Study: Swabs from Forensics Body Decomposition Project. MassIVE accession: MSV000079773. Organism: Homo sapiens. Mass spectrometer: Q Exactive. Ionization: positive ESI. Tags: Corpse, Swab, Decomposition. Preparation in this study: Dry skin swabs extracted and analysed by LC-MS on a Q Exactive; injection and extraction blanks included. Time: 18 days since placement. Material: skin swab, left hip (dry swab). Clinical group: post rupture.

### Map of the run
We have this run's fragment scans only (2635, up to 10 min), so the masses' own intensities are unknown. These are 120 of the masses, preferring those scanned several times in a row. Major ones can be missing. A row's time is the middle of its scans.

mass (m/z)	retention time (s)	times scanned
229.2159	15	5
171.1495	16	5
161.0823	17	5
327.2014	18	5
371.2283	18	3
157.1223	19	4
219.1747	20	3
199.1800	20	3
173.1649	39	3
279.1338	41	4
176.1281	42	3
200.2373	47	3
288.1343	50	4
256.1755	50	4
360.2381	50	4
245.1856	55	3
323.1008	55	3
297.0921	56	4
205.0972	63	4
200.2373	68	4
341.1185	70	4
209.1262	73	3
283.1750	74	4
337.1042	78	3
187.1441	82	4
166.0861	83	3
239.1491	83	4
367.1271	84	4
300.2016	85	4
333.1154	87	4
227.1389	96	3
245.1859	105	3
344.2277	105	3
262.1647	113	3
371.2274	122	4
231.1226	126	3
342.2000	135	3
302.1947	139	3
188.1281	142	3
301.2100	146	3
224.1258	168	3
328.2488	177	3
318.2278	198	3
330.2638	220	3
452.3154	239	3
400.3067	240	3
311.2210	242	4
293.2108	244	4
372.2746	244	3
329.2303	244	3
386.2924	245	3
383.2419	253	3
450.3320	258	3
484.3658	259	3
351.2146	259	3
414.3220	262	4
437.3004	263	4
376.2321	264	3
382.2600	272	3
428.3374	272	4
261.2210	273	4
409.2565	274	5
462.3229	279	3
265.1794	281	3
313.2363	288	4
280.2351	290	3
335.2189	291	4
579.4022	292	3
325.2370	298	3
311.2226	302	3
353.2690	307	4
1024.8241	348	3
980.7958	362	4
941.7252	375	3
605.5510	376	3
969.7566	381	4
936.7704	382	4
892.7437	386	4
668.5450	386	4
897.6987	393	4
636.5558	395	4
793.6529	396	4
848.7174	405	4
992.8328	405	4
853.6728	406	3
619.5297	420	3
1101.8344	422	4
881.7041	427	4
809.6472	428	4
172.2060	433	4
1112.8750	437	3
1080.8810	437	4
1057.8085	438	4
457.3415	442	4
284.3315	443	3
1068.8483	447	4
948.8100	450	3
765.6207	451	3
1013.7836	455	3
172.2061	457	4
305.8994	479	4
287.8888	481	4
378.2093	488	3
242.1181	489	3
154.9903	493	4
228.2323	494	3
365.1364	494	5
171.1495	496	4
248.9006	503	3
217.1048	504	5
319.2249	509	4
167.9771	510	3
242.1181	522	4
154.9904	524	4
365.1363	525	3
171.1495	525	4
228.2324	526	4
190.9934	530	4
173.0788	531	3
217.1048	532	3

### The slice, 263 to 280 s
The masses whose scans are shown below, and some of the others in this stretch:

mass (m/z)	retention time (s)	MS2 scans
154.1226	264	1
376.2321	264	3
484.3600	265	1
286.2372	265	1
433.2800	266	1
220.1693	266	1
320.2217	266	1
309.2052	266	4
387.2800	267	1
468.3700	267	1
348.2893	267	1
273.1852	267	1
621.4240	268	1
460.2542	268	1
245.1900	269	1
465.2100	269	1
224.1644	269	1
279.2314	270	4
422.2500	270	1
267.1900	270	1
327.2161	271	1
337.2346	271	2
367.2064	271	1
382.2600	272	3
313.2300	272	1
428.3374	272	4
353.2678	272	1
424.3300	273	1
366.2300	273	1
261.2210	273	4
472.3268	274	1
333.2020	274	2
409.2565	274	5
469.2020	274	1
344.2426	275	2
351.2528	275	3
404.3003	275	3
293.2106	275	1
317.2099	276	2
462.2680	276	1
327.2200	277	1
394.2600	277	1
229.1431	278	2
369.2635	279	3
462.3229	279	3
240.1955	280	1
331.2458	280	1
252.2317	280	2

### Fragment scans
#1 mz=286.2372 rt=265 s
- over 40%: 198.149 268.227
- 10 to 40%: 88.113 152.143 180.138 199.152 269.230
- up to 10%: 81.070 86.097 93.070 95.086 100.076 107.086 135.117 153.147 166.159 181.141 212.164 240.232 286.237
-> Ion C16H32NO3+, likely [M+H]+ of C16H31NO3; structure open. Estimated probability 0.99.
Ranked candidates for C16H31NO3 [M+H]+: CCCCCNC(=O)CCCCCCCCCC(=O)O (in silico), p=0.06; CCC(C)CNC(=O)CCCCCCCCCC(=O)O (in silico), p=0.04; not listed, p=0.90
Annotated peaks: 286.237 = precursor; 268.227 = C16H30NO2+; 240.232 = C15H30NO+; 212.164 = C12H22NO2+; 198.149 = C11H20NO2+; 152.143 = C10H18N+; 135.117 = C10H15+; 88.113 = C5H14N+; 86.097 = C5H12N+

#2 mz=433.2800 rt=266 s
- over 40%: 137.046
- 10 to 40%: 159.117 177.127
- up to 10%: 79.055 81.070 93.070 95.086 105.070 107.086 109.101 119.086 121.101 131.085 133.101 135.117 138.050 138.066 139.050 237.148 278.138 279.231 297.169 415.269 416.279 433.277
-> Ion C23H37N4O4+, likely [M+H]+ of C23H36N4O4; structure open. Estimated probability 0.76.
Annotated peaks: 433.277 = precursor; 278.138 = C15H20NO4+; 237.148 = C14H21O3+; 177.127 = C12H17O+; 159.117 = C12H15+; 137.046 = C5H5N4O+; 135.117 = C10H15+; 107.086 = C8H11+; 93.070 = C7H9+

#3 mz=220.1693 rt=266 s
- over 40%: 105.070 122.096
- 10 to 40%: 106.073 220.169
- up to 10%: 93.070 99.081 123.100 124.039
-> Ion formula C14H22NO+; adduct and structure open. Estimated probability 1.00. Class: Fatty Acyls.
Annotated peaks: 220.169 = precursor; 122.096 = C8H12N+; 105.070 = C8H9+; 99.081 = C6H11O+

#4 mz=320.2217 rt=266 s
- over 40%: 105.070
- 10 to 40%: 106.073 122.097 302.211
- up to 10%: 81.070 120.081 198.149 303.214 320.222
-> Ion C19H30NO3+, likely [M+H]+ of C19H29NO3; structure open. Estimated probability 0.90.
Ranked candidates for C19H29NO3 [M+H]+: O=C(O)CCCCCCCCCC(=O)NCCc1ccccc1 (in silico), p=0.18; not listed, p=0.82
Annotated peaks: 320.222 = precursor; 302.211 = C19H28NO2+; 122.097 = C8H12N+; 105.070 = C8H9+

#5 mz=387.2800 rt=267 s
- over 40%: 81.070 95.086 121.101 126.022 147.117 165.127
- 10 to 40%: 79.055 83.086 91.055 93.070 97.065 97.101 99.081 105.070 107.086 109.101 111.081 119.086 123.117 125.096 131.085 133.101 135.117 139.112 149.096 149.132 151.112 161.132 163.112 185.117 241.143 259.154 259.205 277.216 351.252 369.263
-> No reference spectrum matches. Candidate ion formulas, none certain: C27H35N2+, score 0.08. Fragments with one fitting formula: 161.132 C12H17+, 149.132 C11H17+, 147.117 C11H15+, 135.117 C10H15+, 133.101 C10H13+, 131.085 C10H11+, 125.096 C8H13O+, 123.117 C9H15+, 119.086 C9H11+, 111.081 C7H11O+, 109.101 C8H13+, 107.086 C8H11+, 105.070 C8H9+, 99.081 C6H11O+, 97.101 C7H13+, 97.065 C6H9O+, 95.086 C7H11+, 93.070 C7H9+, 91.055 C7H7+, 83.086 C6H11+, 81.070 C6H9+, 79.055 C6H7+. Commonly read as 91.055 (benzyl or tropylium), though other structures fit.

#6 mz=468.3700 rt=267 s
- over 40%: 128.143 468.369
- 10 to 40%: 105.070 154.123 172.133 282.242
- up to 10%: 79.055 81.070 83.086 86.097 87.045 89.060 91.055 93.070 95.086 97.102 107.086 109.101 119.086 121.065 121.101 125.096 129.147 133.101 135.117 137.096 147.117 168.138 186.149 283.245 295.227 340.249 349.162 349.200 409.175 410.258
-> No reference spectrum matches. Candidate ion formulas, none certain: C27H50NO5+, score 0.37. Fragments with one fitting formula: 147.117 C11H15+, 133.101 C10H13+, 128.143 C8H18N+, 125.096 C8H13O+, 121.065 C8H9O+, 119.086 C9H11+, 109.101 C8H13+, 107.086 C8H11+, 105.070 C8H9+, 97.102 C7H13+, 95.086 C7H11+, 93.070 C7H9+, 91.055 C7H7+, 87.045 C4H7O2+, 86.097 C5H12N+, 81.070 C6H9+, 79.055 C6H7+.

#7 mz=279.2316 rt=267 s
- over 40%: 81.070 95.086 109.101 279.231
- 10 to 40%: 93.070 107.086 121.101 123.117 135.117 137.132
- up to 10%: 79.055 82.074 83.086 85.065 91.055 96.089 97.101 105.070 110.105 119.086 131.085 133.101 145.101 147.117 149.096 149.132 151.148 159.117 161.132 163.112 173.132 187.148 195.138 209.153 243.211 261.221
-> Lipid FA 18:3 (C18H30O2, [M+H]+), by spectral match. The chain is known only by its carbons and double bonds.
Annotated peaks: 279.231 = precursor; 261.221 = C18H29O+; 243.211 = C18H27+; 209.153 = C13H21O2+; 195.138 = C12H19O2+; 163.112 = C11H15O+; 161.132 = C12H17+; 151.148 = C11H19+; 149.132 = C11H17+; 149.096 = C10H13O+; 147.117 = C11H15+; 145.101 = C11H13+; 137.132 = C10H17+; 135.117 = C10H15+; 133.101 = C10H13+; 131.085 = C10H11+; 123.117 = C9H15+; 119.086 = C9H11+; 109.101 = C8H13+; 107.086 = C8H11+; 105.070 = C8H9+; 97.101 = C7H13+; 95.086 = C7H11+; 93.070 = C7H9+; 91.055 = C7H7+; 83.086 = C6H11+; 81.070 = C6H9+; 79.055 = C6H7+

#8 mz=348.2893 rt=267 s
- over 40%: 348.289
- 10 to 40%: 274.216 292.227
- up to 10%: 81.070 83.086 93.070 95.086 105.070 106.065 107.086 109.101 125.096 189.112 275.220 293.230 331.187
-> Ion formula C22H38NO2+; adduct and structure open. Estimated probability 1.00.
Annotated peaks: 348.289 = precursor; 292.227 = C18H30NO2+; 274.216 = C18H28NO+; 95.086 = C7H11+

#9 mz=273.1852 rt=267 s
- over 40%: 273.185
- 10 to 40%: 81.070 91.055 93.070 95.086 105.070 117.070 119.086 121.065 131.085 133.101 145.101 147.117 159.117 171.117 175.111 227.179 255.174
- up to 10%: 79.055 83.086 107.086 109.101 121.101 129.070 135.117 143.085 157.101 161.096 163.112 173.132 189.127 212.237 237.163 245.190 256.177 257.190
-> Ion formula C18H25O2+; adduct and structure open. Estimated probability 1.00.
Annotated peaks: 273.185 = precursor; 255.174 = C18H23O+; 245.190 = C17H25O+; 237.163 = C18H21+; 227.179 = C17H23+; 189.127 = C13H17O+; 175.111 = C12H15O+; 173.132 = C13H17+; 171.117 = C13H15+; 163.112 = C11H15O+; 161.096 = C11H13O+; 159.117 = C12H15+; 157.101 = C12H13+; 147.117 = C11H15+; 145.101 = C11H13+; 143.085 = C11H11+; 135.117 = C10H15+; 133.101 = C10H13+; 131.085 = C10H11+; 129.070 = C10H9+; 121.065 = C8H9O+; 119.086 = C9H11+; 117.070 = C9H9+; 109.101 = C8H13+; 107.086 = C8H11+; 105.070 = C8H9+; 95.086 = C7H11+; 93.070 = C7H9+; 91.055 = C7H7+; 83.086 = C6H11+; 81.070 = C6H9+; 79.055 = C6H7+

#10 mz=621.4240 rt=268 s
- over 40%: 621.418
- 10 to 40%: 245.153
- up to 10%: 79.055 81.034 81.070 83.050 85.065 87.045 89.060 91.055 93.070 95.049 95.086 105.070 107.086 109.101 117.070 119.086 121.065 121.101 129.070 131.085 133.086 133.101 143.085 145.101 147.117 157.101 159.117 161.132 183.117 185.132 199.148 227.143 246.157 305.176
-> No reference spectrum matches. Formula: undetermined. Fragments with one fitting formula: 161.132 C12H17+, 159.117 C12H15+, 157.101 C12H13+, 147.117 C11H15+, 145.101 C11H13+, 143.085 C11H11+, 133.101 C10H13+, 133.086 C6H13O3+, 131.085 C10H11+, 129.070 C10H9+, 121.065 C8H9O+, 119.086 C9H11+, 117.070 C9H9+, 109.101 C8H13+, 107.086 C8H11+, 105.070 C8H9+, 95.086 C7H11+, 95.049 C6H7O+, 93.070 C7H9+, 91.055 C7H7+, 89.060 C4H9O2+, 87.045 C4H7O2+, 85.065 C5H9O+, 83.050 C5H7O+, 81.070 C6H9+, 81.034 C5H5O+, 79.055 C6H7+. Commonly read as 91.055 (benzyl or tropylium), 89.060 (polyethylene glycol unit), though other structures fit.

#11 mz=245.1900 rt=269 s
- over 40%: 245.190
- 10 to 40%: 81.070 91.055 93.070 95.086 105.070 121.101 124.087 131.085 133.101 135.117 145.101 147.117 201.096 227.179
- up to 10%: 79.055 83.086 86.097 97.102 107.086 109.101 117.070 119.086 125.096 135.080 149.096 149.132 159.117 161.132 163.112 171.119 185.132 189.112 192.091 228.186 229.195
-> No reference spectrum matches. Formula: undetermined. Losses from the precursor: H2O to 227.179. Fragments with one fitting formula: 161.132 C12H17+, 159.117 C12H15+, 149.132 C11H17+, 147.117 C11H15+, 145.101 C11H13+, 135.117 C10H15+, 133.101 C10H13+, 131.085 C10H11+, 125.096 C8H13O+, 119.086 C9H11+, 117.070 C9H9+, 109.101 C8H13+, 107.086 C8H11+, 105.070 C8H9+, 97.102 C7H13+, 95.086 C7H11+, 93.070 C7H9+, 91.055 C7H7+, 83.086 C6H11+, 81.070 C6H9+, 79.055 C6H7+. Commonly read as 91.055 (benzyl or tropylium), though other structures fit.

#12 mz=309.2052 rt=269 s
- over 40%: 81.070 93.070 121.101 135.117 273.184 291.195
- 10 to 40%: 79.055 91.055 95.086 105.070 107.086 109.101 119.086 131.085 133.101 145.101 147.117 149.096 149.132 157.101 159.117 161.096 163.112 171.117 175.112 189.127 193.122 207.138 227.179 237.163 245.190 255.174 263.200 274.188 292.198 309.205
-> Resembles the [M+H-H2O]+ spectrum of FA 18:2;O3 (m/z 311.2217); the precursor differs by -H2. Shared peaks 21, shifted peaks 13. Ion formula C18H29O4+. The scaffold is a hypothesis.
Annotated peaks: 309.205 = precursor; 291.195 = C18H27O3+; 273.184 = C18H25O2+; 255.174 = C18H23O+; 237.163 = C18H21+; 227.179 = C17H23+; 193.122 = C12H17O2+; 175.112 = C12H15O+; 163.112 = C11H15O+; 161.096 = C11H13O+; 159.117 = C12H15+; 157.101 = C12H13+; 149.132 = C11H17+; 149.096 = C10H13O+; 147.117 = C11H15+; 145.101 = C11H13+; 135.117 = C10H15+; 133.101 = C10H13+; 131.085 = C10H11+; 119.086 = C9H11+; 109.101 = C8H13+; 107.086 = C8H11+; 105.070 = C8H9+; 95.086 = C7H11+; 93.070 = C7H9+; 91.055 = C7H7+; 81.070 = C6H9+; 79.055 = C6H7+

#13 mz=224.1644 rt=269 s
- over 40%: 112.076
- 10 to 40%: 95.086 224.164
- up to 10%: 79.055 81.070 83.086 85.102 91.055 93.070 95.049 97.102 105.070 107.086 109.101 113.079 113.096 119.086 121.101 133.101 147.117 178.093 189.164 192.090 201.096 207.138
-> Ion C13H22NO2+, likely [M+H]+ of C13H21NO2; structure open. Estimated probability 0.84.
Annotated peaks: 224.164 = precursor; 113.096 = C7H13O+; 112.076 = C6H10NO+; 109.101 = C8H13+; 95.086 = C7H11+; 93.070 = C7H9+; 85.102 = C6H13+; 81.070 = C6H9+

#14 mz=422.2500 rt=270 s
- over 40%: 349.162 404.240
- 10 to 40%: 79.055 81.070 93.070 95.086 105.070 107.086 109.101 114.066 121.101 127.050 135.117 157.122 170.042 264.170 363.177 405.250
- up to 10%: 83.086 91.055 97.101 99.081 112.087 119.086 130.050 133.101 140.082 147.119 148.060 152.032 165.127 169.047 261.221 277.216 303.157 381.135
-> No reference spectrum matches. Candidate ion formulas, none certain: C18H36N3O8+, score 0.30; C19H32N7O4+, score 0.18. Losses from the precursor: H2O to 404.240, C3H9N to 363.177. Fragments with one fitting formula: 140.082 C6H10N3O+, 135.117 C10H15+, 133.101 C10H13+, 130.050 C5H8NO3+, 127.050 C5H7N2O2+, 119.086 C9H11+, 114.066 C4H8N3O+, 112.087 C5H10N3+, 109.101 C8H13+, 107.086 C8H11+, 105.070 C8H9+, 99.081 C6H11O+, 97.101 C7H13+, 95.086 C7H11+, 93.070 C7H9+, 91.055 C7H7+, 83.086 C6H11+, 81.070 C6H9+, 79.055 C6H7+.

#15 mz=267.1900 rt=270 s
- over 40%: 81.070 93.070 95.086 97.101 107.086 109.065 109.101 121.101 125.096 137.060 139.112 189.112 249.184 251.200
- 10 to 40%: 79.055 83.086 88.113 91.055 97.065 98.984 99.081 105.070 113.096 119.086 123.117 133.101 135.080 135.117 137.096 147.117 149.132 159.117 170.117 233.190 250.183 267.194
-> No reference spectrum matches. Formula: undetermined. Fragments with one fitting formula: 149.132 C11H17+, 147.117 C11H15+, 135.117 C10H15+, 133.101 C10H13+, 123.117 C9H15+, 119.086 C9H11+, 109.101 C8H13+, 107.086 C8H11+, 105.070 C8H9+, 97.101 C7H13+, 95.086 C7H11+, 93.070 C7H9+, 91.055 C7H7+, 88.113 C5H14N+, 83.086 C6H11+, 81.070 C6H9+, 79.055 C6H7+. Commonly read as 91.055 (benzyl or tropylium), though other structures fit.

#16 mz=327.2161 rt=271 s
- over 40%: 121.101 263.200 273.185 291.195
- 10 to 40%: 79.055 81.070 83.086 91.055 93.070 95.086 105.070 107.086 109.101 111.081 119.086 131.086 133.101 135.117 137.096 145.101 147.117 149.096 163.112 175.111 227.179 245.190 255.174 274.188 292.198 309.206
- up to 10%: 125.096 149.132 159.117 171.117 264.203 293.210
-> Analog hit: FA 18:2;O3 | [M+H-H2O]+ | delta +15.9949 | +O. (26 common, 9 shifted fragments) Ion formula C18H31O5+. The formula is firmer than the structure.
Annotated peaks: 309.206 = C18H29O4+; 291.195 = C18H27O3+; 273.185 = C18H25O2+; 255.174 = C18H23O+; 245.190 = C17H25O+; 175.111 = C12H15O+; 171.117 = C13H15+; 163.112 = C11H15O+; 159.117 = C12H15+; 149.132 = C11H17+; 149.096 = C10H13O+; 147.117 = C11H15+; 145.101 = C11H13+; 137.096 = C9H13O+; 135.117 = C10H15+; 133.101 = C10H13+; 131.086 = C10H11+; 125.096 = C8H13O+; 119.086 = C9H11+; 111.081 = C7H11O+; 109.101 = C8H13+; 107.086 = C8H11+; 105.070 = C8H9+; 95.086 = C7H11+; 93.070 = C7H9+; 91.055 = C7H7+; 83.086 = C6H11+; 81.070 = C6H9+; 79.055 = C6H7+

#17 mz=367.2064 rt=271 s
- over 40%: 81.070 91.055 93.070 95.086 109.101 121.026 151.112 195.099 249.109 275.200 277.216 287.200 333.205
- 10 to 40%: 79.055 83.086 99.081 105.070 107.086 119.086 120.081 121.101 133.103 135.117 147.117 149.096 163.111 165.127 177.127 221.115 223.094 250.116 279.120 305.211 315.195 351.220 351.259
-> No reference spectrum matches. Formula: undetermined. Fragments with one fitting formula: 147.117 C11H15+, 135.117 C10H15+, 120.081 C8H10N+, 119.086 C9H11+, 109.101 C8H13+, 107.086 C8H11+, 105.070 C8H9+, 99.081 C6H11O+, 95.086 C7H11+, 93.070 C7H9+, 91.055 C7H7+, 83.086 C6H11+, 81.070 C6H9+, 79.055 C6H7+. Commonly read as 120.081 (phenylalanine immonium), 91.055 (benzyl or tropylium), though other structures fit.

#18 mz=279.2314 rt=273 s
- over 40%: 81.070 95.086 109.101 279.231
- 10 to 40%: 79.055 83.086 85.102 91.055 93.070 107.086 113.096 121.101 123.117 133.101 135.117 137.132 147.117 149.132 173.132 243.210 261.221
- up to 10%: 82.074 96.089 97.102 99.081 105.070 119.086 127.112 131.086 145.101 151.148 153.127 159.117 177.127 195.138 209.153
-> Ion formula C18H31O2+; adduct and structure open. Estimated probability 1.00. Class: Fatty Acyls.
Annotated peaks: 279.231 = precursor; 261.221 = C18H29O+; 243.210 = C18H27+; 209.153 = C13H21O2+; 195.138 = C12H19O2+; 177.127 = C12H17O+; 153.127 = C10H17O+; 151.148 = C11H19+; 149.132 = C11H17+; 147.117 = C11H15+; 145.101 = C11H13+; 137.132 = C10H17+; 135.117 = C10H15+; 133.101 = C10H13+; 131.086 = C10H11+; 127.112 = C8H15O+; 123.117 = C9H15+; 119.086 = C9H11+; 113.096 = C7H13O+; 109.101 = C8H13+; 107.086 = C8H11+; 105.070 = C8H9+; 99.081 = C6H11O+; 97.102 = C7H13+; 95.086 = C7H11+; 93.070 = C7H9+; 91.055 = C7H7+; 85.102 = C6H13+; 83.086 = C6H11+; 81.070 = C6H9+; 79.055 = C6H7+

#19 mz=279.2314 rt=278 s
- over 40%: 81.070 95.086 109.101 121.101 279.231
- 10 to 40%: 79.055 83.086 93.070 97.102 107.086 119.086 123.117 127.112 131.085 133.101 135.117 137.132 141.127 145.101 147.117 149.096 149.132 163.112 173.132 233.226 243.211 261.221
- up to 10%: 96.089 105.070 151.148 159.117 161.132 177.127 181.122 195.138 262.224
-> Ion formula C18H31O2+; adduct and structure open. Estimated probability 1.00. Class: Fatty Acyls.
Annotated peaks: 279.231 = precursor; 261.221 = C18H29O+; 243.211 = C18H27+; 233.226 = C17H29+; 195.138 = C12H19O2+; 181.122 = C11H17O2+; 177.127 = C12H17O+; 163.112 = C11H15O+; 161.132 = C12H17+; 151.148 = C11H19+; 149.132 = C11H17+; 149.096 = C10H13O+; 147.117 = C11H15+; 145.101 = C11H13+; 141.127 = C9H17O+; 137.132 = C10H17+; 135.117 = C10H15+; 133.101 = C10H13+; 131.085 = C10H11+; 127.112 = C8H15O+; 123.117 = C9H15+; 119.086 = C9H11+; 109.101 = C8H13+; 107.086 = C8H11+; 105.070 = C8H9+; 97.102 = C7H13+; 95.086 = C7H11+; 93.070 = C7H9+; 83.086 = C6H11+; 81.070 = C6H9+; 79.055 = C6H7+

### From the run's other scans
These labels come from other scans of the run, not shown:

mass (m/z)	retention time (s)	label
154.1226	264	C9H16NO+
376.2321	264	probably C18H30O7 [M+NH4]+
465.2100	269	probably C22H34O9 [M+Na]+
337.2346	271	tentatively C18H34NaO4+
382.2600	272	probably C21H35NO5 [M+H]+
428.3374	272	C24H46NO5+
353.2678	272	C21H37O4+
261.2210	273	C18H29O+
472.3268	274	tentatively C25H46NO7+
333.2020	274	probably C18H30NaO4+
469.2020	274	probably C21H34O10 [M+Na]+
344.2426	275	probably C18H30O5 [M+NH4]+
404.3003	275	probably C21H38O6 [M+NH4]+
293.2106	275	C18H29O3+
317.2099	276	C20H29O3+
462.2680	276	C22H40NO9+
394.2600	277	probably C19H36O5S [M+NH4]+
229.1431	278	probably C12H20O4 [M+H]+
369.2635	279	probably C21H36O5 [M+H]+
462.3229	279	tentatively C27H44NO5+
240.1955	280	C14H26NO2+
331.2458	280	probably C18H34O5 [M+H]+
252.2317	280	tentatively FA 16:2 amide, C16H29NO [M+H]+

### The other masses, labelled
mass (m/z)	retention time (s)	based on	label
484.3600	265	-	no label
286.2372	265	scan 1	probably C16H31NO3 [M+H]+
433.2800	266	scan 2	probably C23H36N4O4 [M+H]+
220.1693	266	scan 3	C14H22NO+
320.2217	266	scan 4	probably C19H29NO3 [M+H]+
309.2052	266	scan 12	C18H29O4+
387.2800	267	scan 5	no label
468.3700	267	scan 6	no label
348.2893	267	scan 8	C22H38NO2+
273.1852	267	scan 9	C18H25O2+
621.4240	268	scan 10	no label
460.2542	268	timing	probably [M+NH4]+ of the molecule that gives 465.2100 (C22H34O9)
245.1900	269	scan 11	no label
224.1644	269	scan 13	probably C13H21NO2 [M+H]+
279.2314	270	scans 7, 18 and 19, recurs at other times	putatively FA 18:3, C18H30O2 [M+H]+ (perhaps background, or a peak's tail)
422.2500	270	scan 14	no label
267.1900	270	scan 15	no label
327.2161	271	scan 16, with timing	probably [M+H]+ of the molecule that gives 344.2426 (C18H30O5)
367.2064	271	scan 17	no label
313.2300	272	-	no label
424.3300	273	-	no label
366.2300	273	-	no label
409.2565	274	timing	probably [M+Na]+ of the molecule that gives 404.3003 (C21H38O6)
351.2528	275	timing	probably [M+H-H2O]+ of the molecule that gives 369.2635 (C21H36O5)
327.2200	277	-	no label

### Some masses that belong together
- At 269 s, 2 masses probably come from one molecule, C22H34O9: 465.2100 [M+Na]+ and 460.2542 [M+NH4]+.
- At 275 s, 2 masses probably come from one molecule, C18H30O5: 344.2426 [M+NH4]+ and 327.2161 [M+H]+.
- At 275 s, 2 masses probably come from one molecule, C21H38O6: 404.3003 [M+NH4]+ and 409.2565 [M+Na]+.
- At 279 s, 2 masses probably come from one molecule, C21H36O5: 369.2635 [M+H]+ and 351.2528 [M+H-H2O]+.